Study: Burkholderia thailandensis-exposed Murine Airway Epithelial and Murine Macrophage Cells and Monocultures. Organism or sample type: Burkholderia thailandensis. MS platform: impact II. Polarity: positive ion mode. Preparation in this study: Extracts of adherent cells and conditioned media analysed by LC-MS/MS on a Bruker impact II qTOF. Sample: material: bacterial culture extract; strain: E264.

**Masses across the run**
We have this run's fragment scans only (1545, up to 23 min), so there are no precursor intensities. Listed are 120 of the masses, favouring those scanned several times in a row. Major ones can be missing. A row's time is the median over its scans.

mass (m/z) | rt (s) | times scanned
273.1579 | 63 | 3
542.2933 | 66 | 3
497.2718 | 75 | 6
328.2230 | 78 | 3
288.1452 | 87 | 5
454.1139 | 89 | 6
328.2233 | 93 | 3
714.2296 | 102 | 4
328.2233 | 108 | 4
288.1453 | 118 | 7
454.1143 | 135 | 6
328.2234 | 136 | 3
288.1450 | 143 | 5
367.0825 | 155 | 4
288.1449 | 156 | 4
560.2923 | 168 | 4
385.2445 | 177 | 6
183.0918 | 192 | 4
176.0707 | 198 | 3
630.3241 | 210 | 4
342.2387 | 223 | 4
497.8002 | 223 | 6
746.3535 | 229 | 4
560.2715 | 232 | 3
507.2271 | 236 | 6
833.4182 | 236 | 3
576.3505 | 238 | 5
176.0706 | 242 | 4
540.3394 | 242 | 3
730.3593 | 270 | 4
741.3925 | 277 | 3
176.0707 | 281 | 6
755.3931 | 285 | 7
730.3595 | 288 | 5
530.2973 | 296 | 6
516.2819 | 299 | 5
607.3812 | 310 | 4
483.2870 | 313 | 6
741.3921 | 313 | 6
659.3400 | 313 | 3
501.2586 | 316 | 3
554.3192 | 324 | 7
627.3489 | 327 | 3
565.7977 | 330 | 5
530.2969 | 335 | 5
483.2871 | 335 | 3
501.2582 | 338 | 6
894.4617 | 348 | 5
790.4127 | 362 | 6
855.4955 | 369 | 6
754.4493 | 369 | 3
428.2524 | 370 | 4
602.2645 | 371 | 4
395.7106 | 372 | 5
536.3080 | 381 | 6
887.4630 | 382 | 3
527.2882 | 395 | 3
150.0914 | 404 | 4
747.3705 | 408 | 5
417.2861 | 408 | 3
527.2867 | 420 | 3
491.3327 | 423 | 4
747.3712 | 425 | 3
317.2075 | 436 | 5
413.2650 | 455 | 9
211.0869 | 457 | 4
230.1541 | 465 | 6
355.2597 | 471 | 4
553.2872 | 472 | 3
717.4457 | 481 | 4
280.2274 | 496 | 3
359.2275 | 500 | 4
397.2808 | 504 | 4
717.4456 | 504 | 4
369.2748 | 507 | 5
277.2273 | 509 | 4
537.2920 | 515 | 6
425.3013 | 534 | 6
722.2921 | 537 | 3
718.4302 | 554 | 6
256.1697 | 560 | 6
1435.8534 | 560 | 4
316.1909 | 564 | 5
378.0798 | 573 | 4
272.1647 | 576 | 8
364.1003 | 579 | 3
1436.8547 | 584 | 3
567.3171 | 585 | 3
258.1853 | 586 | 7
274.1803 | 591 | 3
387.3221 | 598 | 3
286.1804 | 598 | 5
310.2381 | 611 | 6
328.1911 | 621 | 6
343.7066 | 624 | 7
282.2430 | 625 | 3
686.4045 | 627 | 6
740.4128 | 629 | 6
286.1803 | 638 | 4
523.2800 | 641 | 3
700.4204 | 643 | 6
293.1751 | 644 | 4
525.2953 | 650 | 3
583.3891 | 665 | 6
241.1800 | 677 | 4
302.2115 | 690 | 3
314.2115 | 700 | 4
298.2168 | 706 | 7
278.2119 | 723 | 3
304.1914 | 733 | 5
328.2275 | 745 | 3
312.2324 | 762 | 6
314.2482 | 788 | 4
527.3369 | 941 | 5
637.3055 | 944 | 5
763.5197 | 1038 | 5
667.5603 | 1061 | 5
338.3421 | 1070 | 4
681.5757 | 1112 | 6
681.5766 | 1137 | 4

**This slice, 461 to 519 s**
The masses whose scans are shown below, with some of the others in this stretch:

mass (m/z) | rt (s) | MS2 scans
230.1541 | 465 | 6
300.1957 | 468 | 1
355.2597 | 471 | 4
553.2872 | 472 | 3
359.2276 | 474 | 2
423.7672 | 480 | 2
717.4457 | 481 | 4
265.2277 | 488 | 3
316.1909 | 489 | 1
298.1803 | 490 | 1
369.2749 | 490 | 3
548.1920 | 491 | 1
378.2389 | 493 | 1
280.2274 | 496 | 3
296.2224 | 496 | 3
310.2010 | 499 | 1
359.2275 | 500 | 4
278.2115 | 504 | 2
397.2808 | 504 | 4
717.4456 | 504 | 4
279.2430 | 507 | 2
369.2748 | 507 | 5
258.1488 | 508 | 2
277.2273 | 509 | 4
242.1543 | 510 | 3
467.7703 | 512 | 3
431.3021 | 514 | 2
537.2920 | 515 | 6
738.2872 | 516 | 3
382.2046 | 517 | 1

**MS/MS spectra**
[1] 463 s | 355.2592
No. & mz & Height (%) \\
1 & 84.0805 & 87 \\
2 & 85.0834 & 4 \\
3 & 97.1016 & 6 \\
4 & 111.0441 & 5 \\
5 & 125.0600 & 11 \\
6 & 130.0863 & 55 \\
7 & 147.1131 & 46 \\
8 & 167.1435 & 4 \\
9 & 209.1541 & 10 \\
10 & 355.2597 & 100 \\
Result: Likely formula C19H34N2O4 ([M+H]+, ion C19H35N2O4+). Class: Carboxylic acids and derivatives.
Peak assignments: 84.0805: C5H10N+ | 97.1016: C7H13+ | 111.0441: C6H7O2+ | 125.0600: C7H9O2+ | 130.0863: C6H12NO2+ | 147.1131: C6H15N2O2+ | 167.1435: C11H19O+ | 209.1541: C13H21O2+ | 355.2597: C19H35N2O4+ precursor

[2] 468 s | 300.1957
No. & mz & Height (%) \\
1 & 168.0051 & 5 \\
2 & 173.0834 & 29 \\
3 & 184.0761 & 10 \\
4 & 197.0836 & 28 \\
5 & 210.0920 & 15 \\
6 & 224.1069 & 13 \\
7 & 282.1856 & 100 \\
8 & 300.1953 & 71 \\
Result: Likely formula C19H25NO2 ([M+H]+, ion C19H26NO2+). Class: Quinolines and derivatives.
Ranked candidates for C19H25NO2 [M+H]+: 2-[(E)-1-hydroxynon-2-enyl]-3-methyl-1H-quinolin-4-one, CCCCCCC=CC(O)c1[nH]c2ccccc2c(=O)c1C: 0.06 | CCCCCC(O)C=CCc1[nH]c2ccccc2c(=O)c1C (in silico): 0.06 | not listed: 0.88
Peak assignments: 173.0834: C11H11NO+• | 184.0761: C12H10NO+ | 197.0836: C13H11NO+• | 282.1856: C19H24NO+ (loss of H2O) | 300.1953: C19H26NO2+ precursor

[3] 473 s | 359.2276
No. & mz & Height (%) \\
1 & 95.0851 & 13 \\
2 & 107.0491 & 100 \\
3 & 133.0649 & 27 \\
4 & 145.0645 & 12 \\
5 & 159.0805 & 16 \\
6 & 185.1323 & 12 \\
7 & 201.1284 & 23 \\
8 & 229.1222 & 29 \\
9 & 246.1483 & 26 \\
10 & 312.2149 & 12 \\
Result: Small ions: 145.0645 C10H9O+, 107.0491 C7H7O+. Formula: undetermined. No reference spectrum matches.

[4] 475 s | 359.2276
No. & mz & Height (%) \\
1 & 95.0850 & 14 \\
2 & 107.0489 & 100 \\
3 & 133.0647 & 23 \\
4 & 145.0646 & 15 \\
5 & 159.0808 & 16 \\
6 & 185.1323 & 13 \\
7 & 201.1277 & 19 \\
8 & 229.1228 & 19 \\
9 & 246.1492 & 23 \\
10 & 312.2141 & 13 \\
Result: Small ions: 145.0646 C10H9O+, 107.0489 C7H7O+. Formula: undetermined. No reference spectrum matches.

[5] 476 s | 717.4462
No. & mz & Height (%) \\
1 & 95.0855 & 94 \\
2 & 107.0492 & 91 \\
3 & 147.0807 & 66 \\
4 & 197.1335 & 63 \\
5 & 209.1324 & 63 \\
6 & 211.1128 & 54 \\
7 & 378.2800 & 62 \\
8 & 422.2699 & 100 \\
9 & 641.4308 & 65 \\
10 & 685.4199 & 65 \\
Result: Mass differences fit CH4O to 685.4199. Small ions: 107.0492 C7H7O+, 95.0855 C7H11+. Formula: undetermined. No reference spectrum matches.

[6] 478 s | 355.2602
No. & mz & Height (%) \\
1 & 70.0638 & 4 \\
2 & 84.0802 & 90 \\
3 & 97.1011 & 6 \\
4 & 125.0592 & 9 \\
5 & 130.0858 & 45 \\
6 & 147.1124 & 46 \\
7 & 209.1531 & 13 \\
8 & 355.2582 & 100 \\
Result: Likely formula C19H34N2O4 ([M+H]+, ion C19H35N2O4+). Class: Carboxylic acids and derivatives.
Peak assignments: 84.0802: C5H10N+ | 97.1011: C7H13+ | 125.0592: C7H9O2+ | 130.0858: C6H12NO2+ | 147.1124: C6H15N2O2+ | 209.1531: C13H21O2+ | 355.2582: C19H35N2O4+ precursor

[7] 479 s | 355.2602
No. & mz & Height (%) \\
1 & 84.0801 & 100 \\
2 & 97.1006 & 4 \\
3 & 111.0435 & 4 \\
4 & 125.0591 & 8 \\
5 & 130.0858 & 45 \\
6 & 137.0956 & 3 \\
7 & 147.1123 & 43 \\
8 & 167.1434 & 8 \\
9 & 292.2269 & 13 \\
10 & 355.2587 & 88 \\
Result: Likely formula C19H34N2O4 ([M+H]+, ion C19H35N2O4+). Class: Carboxylic acids and derivatives.
Peak assignments: 84.0801: C5H10N+ | 97.1006: C7H13+ | 125.0591: C7H9O2+ | 130.0858: C6H12NO2+ | 147.1123: C6H15N2O2+ | 167.1434: C11H19O+ | 292.2269: C18H30NO2+ (loss of CH5NO2) | 355.2587: C19H35N2O4+ precursor

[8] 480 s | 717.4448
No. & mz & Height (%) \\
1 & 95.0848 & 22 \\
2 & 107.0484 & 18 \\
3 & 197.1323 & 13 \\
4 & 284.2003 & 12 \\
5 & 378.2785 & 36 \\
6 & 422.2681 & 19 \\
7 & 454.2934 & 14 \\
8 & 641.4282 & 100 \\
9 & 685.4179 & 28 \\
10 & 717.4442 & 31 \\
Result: Mass differences fit CH4O to 685.4179. Formula: undetermined. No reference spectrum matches.

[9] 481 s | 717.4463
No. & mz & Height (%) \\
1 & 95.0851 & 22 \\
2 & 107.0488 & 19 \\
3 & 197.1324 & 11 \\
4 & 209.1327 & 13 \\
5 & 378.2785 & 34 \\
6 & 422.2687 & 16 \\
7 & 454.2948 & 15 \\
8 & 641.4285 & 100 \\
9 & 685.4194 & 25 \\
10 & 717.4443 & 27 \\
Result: Mass differences fit CH4O to 685.4194. Small ions: 107.0488 C7H7O+. Formula: undetermined. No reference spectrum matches.

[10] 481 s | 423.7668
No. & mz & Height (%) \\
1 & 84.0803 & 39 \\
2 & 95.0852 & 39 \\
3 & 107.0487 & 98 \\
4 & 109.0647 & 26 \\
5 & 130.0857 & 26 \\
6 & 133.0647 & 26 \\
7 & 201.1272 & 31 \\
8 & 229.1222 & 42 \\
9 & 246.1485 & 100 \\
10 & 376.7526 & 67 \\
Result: Small ions: 133.0647 C9H9O+, 109.0647 C7H9O+, 95.0852 C7H11+. Formula: undetermined. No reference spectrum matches.

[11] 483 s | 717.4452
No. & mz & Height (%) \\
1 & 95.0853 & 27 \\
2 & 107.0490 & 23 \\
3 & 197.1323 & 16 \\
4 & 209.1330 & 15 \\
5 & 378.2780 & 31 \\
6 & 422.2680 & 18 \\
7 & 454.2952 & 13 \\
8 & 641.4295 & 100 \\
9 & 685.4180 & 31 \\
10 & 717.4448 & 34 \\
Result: Mass differences fit CH4O to 685.4180. Small ions: 107.0490 C7H7O+, 95.0853 C7H11+. Formula: undetermined. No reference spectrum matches.

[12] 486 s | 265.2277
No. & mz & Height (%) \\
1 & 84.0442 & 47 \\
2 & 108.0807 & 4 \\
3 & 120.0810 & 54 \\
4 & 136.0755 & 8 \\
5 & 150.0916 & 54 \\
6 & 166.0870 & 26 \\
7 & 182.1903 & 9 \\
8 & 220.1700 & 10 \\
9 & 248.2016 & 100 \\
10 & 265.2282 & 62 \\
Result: Ion formula probably C16H29N2O+.
Peak assignments: 84.0442: C4H6NO+ | 108.0807: C7H10N+ | 120.0810: C8H10N+ | 136.0755: C8H10NO+ | 150.0916: C9H12NO+ | 182.1903: C12H24N+ (loss of C4H5NO) | 220.1700: C14H22NO+ (loss of C2H7N) | 248.2016: C16H26NO+ (loss of NH3) | 265.2282: C16H29N2O+ precursor

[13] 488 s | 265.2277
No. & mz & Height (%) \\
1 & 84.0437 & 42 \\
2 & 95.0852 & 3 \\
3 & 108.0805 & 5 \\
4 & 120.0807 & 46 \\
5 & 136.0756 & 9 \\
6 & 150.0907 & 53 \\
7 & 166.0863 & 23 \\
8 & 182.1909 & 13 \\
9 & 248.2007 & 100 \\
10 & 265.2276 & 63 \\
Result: Ion formula probably C16H29N2O+.
Peak assignments: 84.0437: C4H6NO+ | 108.0805: C7H10N+ | 120.0807: C8H10N+ | 136.0756: C8H10NO+ | 150.0907: C9H12NO+ | 182.1909: C12H24N+ (loss of C4H5NO) | 248.2007: C16H26NO+ (loss of NH3) | 265.2276: C16H29N2O+ precursor

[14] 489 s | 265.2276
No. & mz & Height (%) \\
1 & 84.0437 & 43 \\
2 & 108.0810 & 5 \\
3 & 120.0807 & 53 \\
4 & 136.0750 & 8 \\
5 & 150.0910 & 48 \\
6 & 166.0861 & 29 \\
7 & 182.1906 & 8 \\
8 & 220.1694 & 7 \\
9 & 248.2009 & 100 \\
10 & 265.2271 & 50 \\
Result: Ion formula probably C16H29N2O+.
Peak assignments: 84.0437: C4H6NO+ | 108.0810: C7H10N+ | 120.0807: C8H10N+ | 136.0750: C8H10NO+ | 150.0910: C9H12NO+ | 182.1906: C12H24N+ (loss of C4H5NO) | 220.1694: C14H22NO+ (loss of C2H7N) | 248.2009: C16H26NO+ (loss of NH3) | 265.2271: C16H29N2O+ precursor

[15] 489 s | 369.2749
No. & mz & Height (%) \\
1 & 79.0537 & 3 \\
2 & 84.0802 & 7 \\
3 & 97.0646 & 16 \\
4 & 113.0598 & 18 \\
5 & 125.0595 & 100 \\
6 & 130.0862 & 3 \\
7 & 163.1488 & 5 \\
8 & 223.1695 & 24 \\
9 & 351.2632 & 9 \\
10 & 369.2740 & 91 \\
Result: Likely formula C20H36N2O4 ([M+H]+, ion C20H37N2O4+).
Peak assignments: 84.0802: C5H10N+ | 97.0646: C6H9O+ | 113.0598: C6H9O2+ | 125.0595: C7H9O2+ | 163.1488: C12H19+ | 223.1695: C14H23O2+ | 369.2740: C20H37N2O4+ precursor

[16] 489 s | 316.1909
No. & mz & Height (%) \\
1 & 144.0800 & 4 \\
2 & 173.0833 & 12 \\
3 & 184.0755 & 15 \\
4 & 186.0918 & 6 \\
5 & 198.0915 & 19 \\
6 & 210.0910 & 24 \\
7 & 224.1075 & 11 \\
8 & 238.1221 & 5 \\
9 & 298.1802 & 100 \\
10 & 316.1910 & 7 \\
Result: Likely formula C19H25NO3 ([M+H]+, ion C19H26NO3+).
Peak assignments: 173.0833: C11H11NO+• | 184.0755: C12H10NO+ | 186.0918: C12H12NO+ | 198.0915: C13H12NO+ | 238.1221: C16H16NO+ | 298.1802: C19H24NO2+ (loss of H2O) | 316.1910: C19H26NO3+ precursor

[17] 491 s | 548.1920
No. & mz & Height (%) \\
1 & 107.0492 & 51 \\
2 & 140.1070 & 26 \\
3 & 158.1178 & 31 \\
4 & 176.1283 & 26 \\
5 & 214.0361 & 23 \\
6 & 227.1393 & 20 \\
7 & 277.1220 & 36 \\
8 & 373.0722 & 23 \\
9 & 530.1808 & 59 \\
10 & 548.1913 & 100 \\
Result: Likely formula C23H37N3O6S3 ([M+H]+, ion C23H38N3O6S3+). Class: Peptidomimetics.
Peak assignments: 107.0492: C7H7O+ | 140.1070: C8H14NO+ | 158.1178: C8H16NO2+ | 176.1283: C8H18NO3+ | 214.0361: C9H12NOS2+ | 227.1393: C11H19N2O3+ | 373.0722: C15H21N2O3S3+ | 530.1808: C23H36N3O5S3+ (loss of H2O) | 548.1913: C23H38N3O6S3+ precursor

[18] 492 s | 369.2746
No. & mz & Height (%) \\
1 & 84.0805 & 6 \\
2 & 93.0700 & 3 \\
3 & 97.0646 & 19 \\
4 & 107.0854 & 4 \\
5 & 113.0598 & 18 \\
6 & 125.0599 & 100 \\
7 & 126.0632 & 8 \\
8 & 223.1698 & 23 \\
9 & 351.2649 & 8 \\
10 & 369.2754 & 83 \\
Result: Likely formula C20H36N2O4 ([M+H]+, ion C20H37N2O4+).
Peak assignments: 84.0805: C5H10N+ | 97.0646: C6H9O+ | 107.0854: C8H11+ | 113.0598: C6H9O2+ | 125.0599: C7H9O2+ | 223.1698: C14H23O2+ | 351.2649: C20H35N2O3+ (loss of H2O) | 369.2754: C20H37N2O4+ precursor

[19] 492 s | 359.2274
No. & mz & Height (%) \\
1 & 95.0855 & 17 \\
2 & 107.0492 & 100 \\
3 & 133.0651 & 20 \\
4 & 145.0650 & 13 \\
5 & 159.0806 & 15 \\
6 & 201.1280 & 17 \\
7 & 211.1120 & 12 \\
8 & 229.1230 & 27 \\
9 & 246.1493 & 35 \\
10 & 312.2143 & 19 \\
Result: Small ions: 107.0492 C7H7O+, 95.0855 C7H11+. Formula: undetermined. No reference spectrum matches.

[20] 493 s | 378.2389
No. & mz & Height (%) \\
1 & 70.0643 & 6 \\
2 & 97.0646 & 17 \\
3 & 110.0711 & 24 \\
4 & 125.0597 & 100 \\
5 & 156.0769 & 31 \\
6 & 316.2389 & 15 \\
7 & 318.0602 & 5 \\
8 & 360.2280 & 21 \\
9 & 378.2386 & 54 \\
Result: Likely formula C20H31N3O4 ([M+H]+, ion C20H32N3O4+). Class: Carboxylic acids and derivatives.
Peak assignments: 70.0643: C4H8N+ | 97.0646: C6H9O+ | 110.0711: C5H8N3+ | 125.0597: C7H9O2+ | 156.0769: C6H10N3O2+ | 316.2389: C19H30N3O+ (loss of CH2O3) | 360.2280: C20H30N3O3+ (loss of H2O) | 378.2386: C20H32N3O4+ precursor

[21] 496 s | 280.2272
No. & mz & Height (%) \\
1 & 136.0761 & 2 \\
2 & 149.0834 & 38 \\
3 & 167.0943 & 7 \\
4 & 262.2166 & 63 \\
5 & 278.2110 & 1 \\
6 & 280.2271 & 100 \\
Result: Likely formula C17H29NO2 ([M+H]+, ion C17H30NO2+).
Peak assignments: 149.0834: C9H11NO+• | 167.0943: C9H13NO2+• | 262.2166: C17H28NO+ (loss of H2O) | 280.2271: C17H30NO2+ precursor

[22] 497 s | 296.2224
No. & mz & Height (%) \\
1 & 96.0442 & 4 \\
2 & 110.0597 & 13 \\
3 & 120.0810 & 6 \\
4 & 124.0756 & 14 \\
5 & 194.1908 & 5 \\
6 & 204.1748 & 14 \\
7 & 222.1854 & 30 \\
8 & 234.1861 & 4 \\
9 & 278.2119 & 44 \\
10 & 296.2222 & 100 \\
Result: The ion is C17H30NO3+.
Peak assignments: 96.0442: C5H6NO+ | 110.0597: C6H8NO+ | 120.0810: C8H10N+ | 124.0756: C7H10NO+ | 194.1908: C13H24N+ | 204.1748: C14H22N+ (loss of C3H8O3) | 222.1854: C14H24NO+ (loss of C3H6O2) | 234.1861: C15H24NO+ (loss of C2H6O2) | 278.2119: C17H28NO2+ (loss of H2O) | 296.2222: C17H30NO3+ precursor

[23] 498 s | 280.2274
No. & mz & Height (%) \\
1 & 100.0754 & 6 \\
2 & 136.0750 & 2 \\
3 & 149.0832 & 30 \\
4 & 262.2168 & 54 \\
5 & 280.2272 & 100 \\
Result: Likely formula C17H29NO2 ([M+H]+, ion C17H30NO2+).
Peak assignments: 100.0754: C5H10NO+ | 149.0832: C9H11NO+• | 262.2168: C17H28NO+ (loss of H2O) | 280.2272: C17H30NO2+ precursor

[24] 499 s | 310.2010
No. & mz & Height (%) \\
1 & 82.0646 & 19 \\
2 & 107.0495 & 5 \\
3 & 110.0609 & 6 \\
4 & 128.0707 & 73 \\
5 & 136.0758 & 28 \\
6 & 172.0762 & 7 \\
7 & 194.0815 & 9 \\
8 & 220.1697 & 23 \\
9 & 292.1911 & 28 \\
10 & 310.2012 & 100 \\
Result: The ion is C17H28NO4+.
Peak assignments: 82.0646: C5H8N+ | 107.0495: C7H7O+ | 110.0609: C6H8NO+ | 128.0707: C6H10NO2+ | 136.0758: C8H10NO+ | 194.0815: C10H12NO3+ | 220.1697: C14H22NO+ (loss of C3H6O3) | 292.1911: C17H26NO3+ (loss of H2O) | 310.2012: C17H28NO4+ precursor

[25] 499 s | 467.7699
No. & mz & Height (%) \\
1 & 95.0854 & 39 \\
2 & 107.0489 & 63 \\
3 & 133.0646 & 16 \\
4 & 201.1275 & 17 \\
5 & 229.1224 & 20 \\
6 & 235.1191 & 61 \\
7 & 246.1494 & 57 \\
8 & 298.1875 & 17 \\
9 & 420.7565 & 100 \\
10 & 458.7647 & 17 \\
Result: Small ions: 133.0646 C9H9O+, 107.0489 C7H7O+, 95.0854 C7H11+. Formula: undetermined. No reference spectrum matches.

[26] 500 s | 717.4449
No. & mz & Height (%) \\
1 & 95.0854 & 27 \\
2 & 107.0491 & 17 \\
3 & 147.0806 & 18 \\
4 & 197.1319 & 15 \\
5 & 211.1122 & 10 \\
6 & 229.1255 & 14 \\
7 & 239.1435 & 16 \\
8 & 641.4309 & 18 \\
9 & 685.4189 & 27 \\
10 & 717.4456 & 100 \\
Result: Mass differences fit CH4O to 685.4189. Small ions: 107.0491 C7H7O+, 95.0854 C7H11+. Formula: undetermined. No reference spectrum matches.

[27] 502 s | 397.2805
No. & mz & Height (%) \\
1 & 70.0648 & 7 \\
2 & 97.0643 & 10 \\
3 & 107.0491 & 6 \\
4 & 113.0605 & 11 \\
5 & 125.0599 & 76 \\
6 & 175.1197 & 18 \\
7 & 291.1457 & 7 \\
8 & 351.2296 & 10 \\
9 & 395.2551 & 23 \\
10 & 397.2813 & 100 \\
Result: Small ions: 125.0599 C7H9O2+, 107.0491 C7H7O+, 70.0648 C4H8N+. Formula: undetermined. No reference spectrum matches.

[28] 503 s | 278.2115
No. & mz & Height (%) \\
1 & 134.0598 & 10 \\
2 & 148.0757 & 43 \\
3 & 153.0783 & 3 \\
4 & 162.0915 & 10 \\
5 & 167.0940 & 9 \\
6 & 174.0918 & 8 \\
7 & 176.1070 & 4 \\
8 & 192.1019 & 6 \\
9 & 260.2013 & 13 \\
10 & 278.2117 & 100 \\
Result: The ion is C17H28NO2+.
Peak assignments: 134.0598: C8H8NO+ | 148.0757: C9H10NO+ | 162.0915: C10H12NO+ | 167.0940: C9H13NO2+• | 176.1070: C11H14NO+ | 192.1019: C11H14NO2+ (loss of C6H14) | 260.2013: C17H26NO+ (loss of H2O) | 278.2117: C17H28NO2+ precursor

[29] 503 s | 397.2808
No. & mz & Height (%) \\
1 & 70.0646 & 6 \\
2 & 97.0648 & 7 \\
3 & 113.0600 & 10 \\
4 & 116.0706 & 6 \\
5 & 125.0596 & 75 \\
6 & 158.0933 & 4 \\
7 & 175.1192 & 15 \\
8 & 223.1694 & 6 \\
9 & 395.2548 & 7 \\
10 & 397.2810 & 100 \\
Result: Candidate ion formulas, none certain: C20H37N4O4+, score 0.60. If right, neutral C20H36N4O4, [M+H]+. If C20H37N4O4+: fragments: 223.1694 C14H23O2+, 175.1192 C6H15N4O2+, 158.0933 C6H12N3O2+, 125.0596 C7H9O2+, 116.0706 C5H10NO2+, 113.0600 C6H9O2+, 97.0648 C6H9O+, 70.0646 C4H8N+. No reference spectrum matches.

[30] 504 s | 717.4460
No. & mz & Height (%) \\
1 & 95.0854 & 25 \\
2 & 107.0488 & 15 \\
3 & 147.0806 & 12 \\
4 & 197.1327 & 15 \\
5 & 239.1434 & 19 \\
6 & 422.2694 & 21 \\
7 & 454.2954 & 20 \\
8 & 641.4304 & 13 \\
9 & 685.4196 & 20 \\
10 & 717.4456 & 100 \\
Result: Mass differences fit CH4O to 685.4196. Small ions: 107.0488 C7H7O+, 95.0854 C7H11+. Formula: undetermined. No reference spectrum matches.

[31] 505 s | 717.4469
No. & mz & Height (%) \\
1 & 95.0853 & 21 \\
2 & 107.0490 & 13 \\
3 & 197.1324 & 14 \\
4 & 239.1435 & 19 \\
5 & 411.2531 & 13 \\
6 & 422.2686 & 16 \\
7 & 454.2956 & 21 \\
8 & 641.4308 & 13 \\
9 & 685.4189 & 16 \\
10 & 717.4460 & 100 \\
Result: Small ions: 107.0490 C7H7O+, 95.0853 C7H11+. Formula: undetermined. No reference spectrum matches.

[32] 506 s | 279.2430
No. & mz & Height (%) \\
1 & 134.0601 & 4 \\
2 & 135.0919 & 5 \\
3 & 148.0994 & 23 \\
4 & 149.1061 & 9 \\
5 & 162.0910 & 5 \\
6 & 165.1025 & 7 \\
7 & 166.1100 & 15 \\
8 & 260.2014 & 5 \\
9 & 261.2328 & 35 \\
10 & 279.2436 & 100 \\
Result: Ion formula probably C17H31N2O+. This scan alone may not settle the call.
Peak assignments: 134.0601: C8H8NO+ | 135.0919: C8H11N2+ | 148.0994: C9H12N2+• | 165.1025: C9H13N2O+ | 166.1100: C9H14N2O+• | 261.2328: C17H29N2+ (loss of H2O) | 279.2436: C17H31N2O+ precursor

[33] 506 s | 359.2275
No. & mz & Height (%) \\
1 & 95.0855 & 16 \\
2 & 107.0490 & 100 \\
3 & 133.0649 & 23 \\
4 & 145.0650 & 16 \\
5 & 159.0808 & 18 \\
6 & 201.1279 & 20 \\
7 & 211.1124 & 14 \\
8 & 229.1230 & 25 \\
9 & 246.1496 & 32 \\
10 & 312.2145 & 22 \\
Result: Small ions: 107.0490 C7H7O+, 95.0855 C7H11+. Formula: undetermined. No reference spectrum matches.

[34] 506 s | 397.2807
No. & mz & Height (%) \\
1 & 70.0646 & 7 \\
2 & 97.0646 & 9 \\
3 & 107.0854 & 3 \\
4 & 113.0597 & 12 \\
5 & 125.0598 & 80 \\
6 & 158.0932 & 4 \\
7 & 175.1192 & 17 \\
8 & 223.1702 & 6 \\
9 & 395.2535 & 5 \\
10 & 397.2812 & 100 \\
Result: Candidate ion formulas, none certain: C20H37N4O4+, score 0.61. If right, neutral C20H36N4O4, [M+H]+. If C20H37N4O4+: fragment formulas: 223.1702 C14H23O2+, 175.1192 C6H15N4O2+, 158.0932 C6H12N3O2+, 125.0598 C7H9O2+, 113.0597 C6H9O2+, 107.0854 C8H11+, 97.0646 C6H9O+, 70.0646 C4H8N+. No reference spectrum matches.

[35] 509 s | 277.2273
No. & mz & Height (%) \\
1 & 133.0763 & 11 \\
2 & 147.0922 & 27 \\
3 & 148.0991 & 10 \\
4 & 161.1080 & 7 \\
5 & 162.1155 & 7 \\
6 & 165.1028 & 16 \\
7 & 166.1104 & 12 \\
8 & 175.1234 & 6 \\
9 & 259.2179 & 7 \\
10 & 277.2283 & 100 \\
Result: The ion is C17H29N2O+.
Peak assignments: 133.0763: C8H9N2+ | 147.0922: C9H11N2+ | 148.0991: C9H12N2+• | 161.1080: C10H13N2+ | 162.1155: C10H14N2+• | 165.1028: C9H13N2O+ | 166.1104: C9H14N2O+• | 175.1234: C11H15N2+ | 259.2179: C17H27N2+ (loss of H2O) | 277.2283: C17H29N2O+ precursor

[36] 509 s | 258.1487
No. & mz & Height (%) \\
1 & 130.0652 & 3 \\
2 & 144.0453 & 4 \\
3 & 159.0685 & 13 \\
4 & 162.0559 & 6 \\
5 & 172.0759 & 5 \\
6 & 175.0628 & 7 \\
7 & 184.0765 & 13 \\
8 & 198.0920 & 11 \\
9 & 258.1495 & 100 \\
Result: C16H20NO2+ fits the precursor's mass; [M+H]+ of C16H19NO2. Structure not assigned.
Peak assignments: 130.0652: C9H8N+ | 144.0453: C9H6NO+ | 159.0685: C10H9NO+• | 162.0559: C9H8NO2+ (loss of C7H12) | 172.0759: C11H10NO+ (loss of C5H10O) | 175.0628: C10H9NO2+• | 184.0765: C12H10NO+ (loss of C4H10O) | 198.0920: C13H12NO+ (loss of C3H8O) | 258.1495: C16H20NO2+ precursor

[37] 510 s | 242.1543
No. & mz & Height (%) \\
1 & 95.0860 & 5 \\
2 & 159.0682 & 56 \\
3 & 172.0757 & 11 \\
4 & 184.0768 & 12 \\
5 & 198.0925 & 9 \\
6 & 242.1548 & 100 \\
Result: The ion is C16H20NO+. Class: Quinolines and derivatives.
Peak assignments: 95.0860: C7H11+ | 159.0682: C10H9NO+• | 172.0757: C11H10NO+ (loss of C5H10) | 184.0768: C12H10NO+ (loss of C4H10) | 198.0925: C13H12NO+ (loss of C3H8) | 242.1548: C16H20NO+ precursor

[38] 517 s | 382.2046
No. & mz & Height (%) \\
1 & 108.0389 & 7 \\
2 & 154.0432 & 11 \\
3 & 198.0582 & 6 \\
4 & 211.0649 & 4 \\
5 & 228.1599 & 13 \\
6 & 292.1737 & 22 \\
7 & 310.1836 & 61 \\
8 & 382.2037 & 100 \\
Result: Candidate ion formulas, none certain: C20H32NO4S+, score 0.67. If right, neutral C20H31NO4S, [M+H]+. If C20H32NO4S+: fragments: 310.1836 C17H28NO2S+, 292.1737 C17H26NOS+, 228.1599 C12H22NO3+, 198.0582 C9H12NO2S+. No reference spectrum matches.

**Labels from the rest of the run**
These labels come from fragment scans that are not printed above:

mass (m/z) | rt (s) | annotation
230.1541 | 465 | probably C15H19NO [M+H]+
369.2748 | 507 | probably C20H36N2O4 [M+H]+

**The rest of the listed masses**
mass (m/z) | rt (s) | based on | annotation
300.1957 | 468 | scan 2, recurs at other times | probably C19H25NO2 [M+H]+ (perhaps background, or a peak's tail)
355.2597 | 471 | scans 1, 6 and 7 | probably C19H34N2O4 [M+H]+
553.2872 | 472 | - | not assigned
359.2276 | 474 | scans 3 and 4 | not assigned
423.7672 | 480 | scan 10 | not assigned
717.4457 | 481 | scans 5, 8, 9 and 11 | not assigned
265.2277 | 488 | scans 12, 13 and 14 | tentatively C16H29N2O+
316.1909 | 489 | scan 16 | probably C19H25NO3 [M+H]+
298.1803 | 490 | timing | probably [M+H-H2O]+ of the molecule that gives 316.1909 (C19H25NO3)
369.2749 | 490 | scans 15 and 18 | probably C20H36N2O4 [M+H]+
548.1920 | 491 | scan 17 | probably C23H37N3O6S3 [M+H]+
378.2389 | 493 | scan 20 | probably C20H31N3O4 [M+H]+
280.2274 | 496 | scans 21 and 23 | probably C17H29NO2 [M+H]+
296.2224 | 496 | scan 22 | C17H30NO3+
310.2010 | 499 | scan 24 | C17H28NO4+
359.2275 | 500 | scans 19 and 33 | not assigned
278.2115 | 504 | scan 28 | C17H28NO2+
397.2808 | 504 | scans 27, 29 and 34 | not assigned
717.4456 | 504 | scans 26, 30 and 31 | not assigned
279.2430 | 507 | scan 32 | tentatively C17H31N2O+
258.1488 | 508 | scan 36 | probably C16H19NO2 [M+H]+
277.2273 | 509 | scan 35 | C17H29N2O+
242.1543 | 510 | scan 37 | C16H20NO+
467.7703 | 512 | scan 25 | not assigned
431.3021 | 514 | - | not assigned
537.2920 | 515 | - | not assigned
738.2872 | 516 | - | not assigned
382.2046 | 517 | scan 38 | not assigned

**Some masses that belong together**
- At 489 s, 2 masses probably come from one molecule, C19H25NO3: 316.1909 [M+H]+ and 298.1803 [M+H-H2O]+.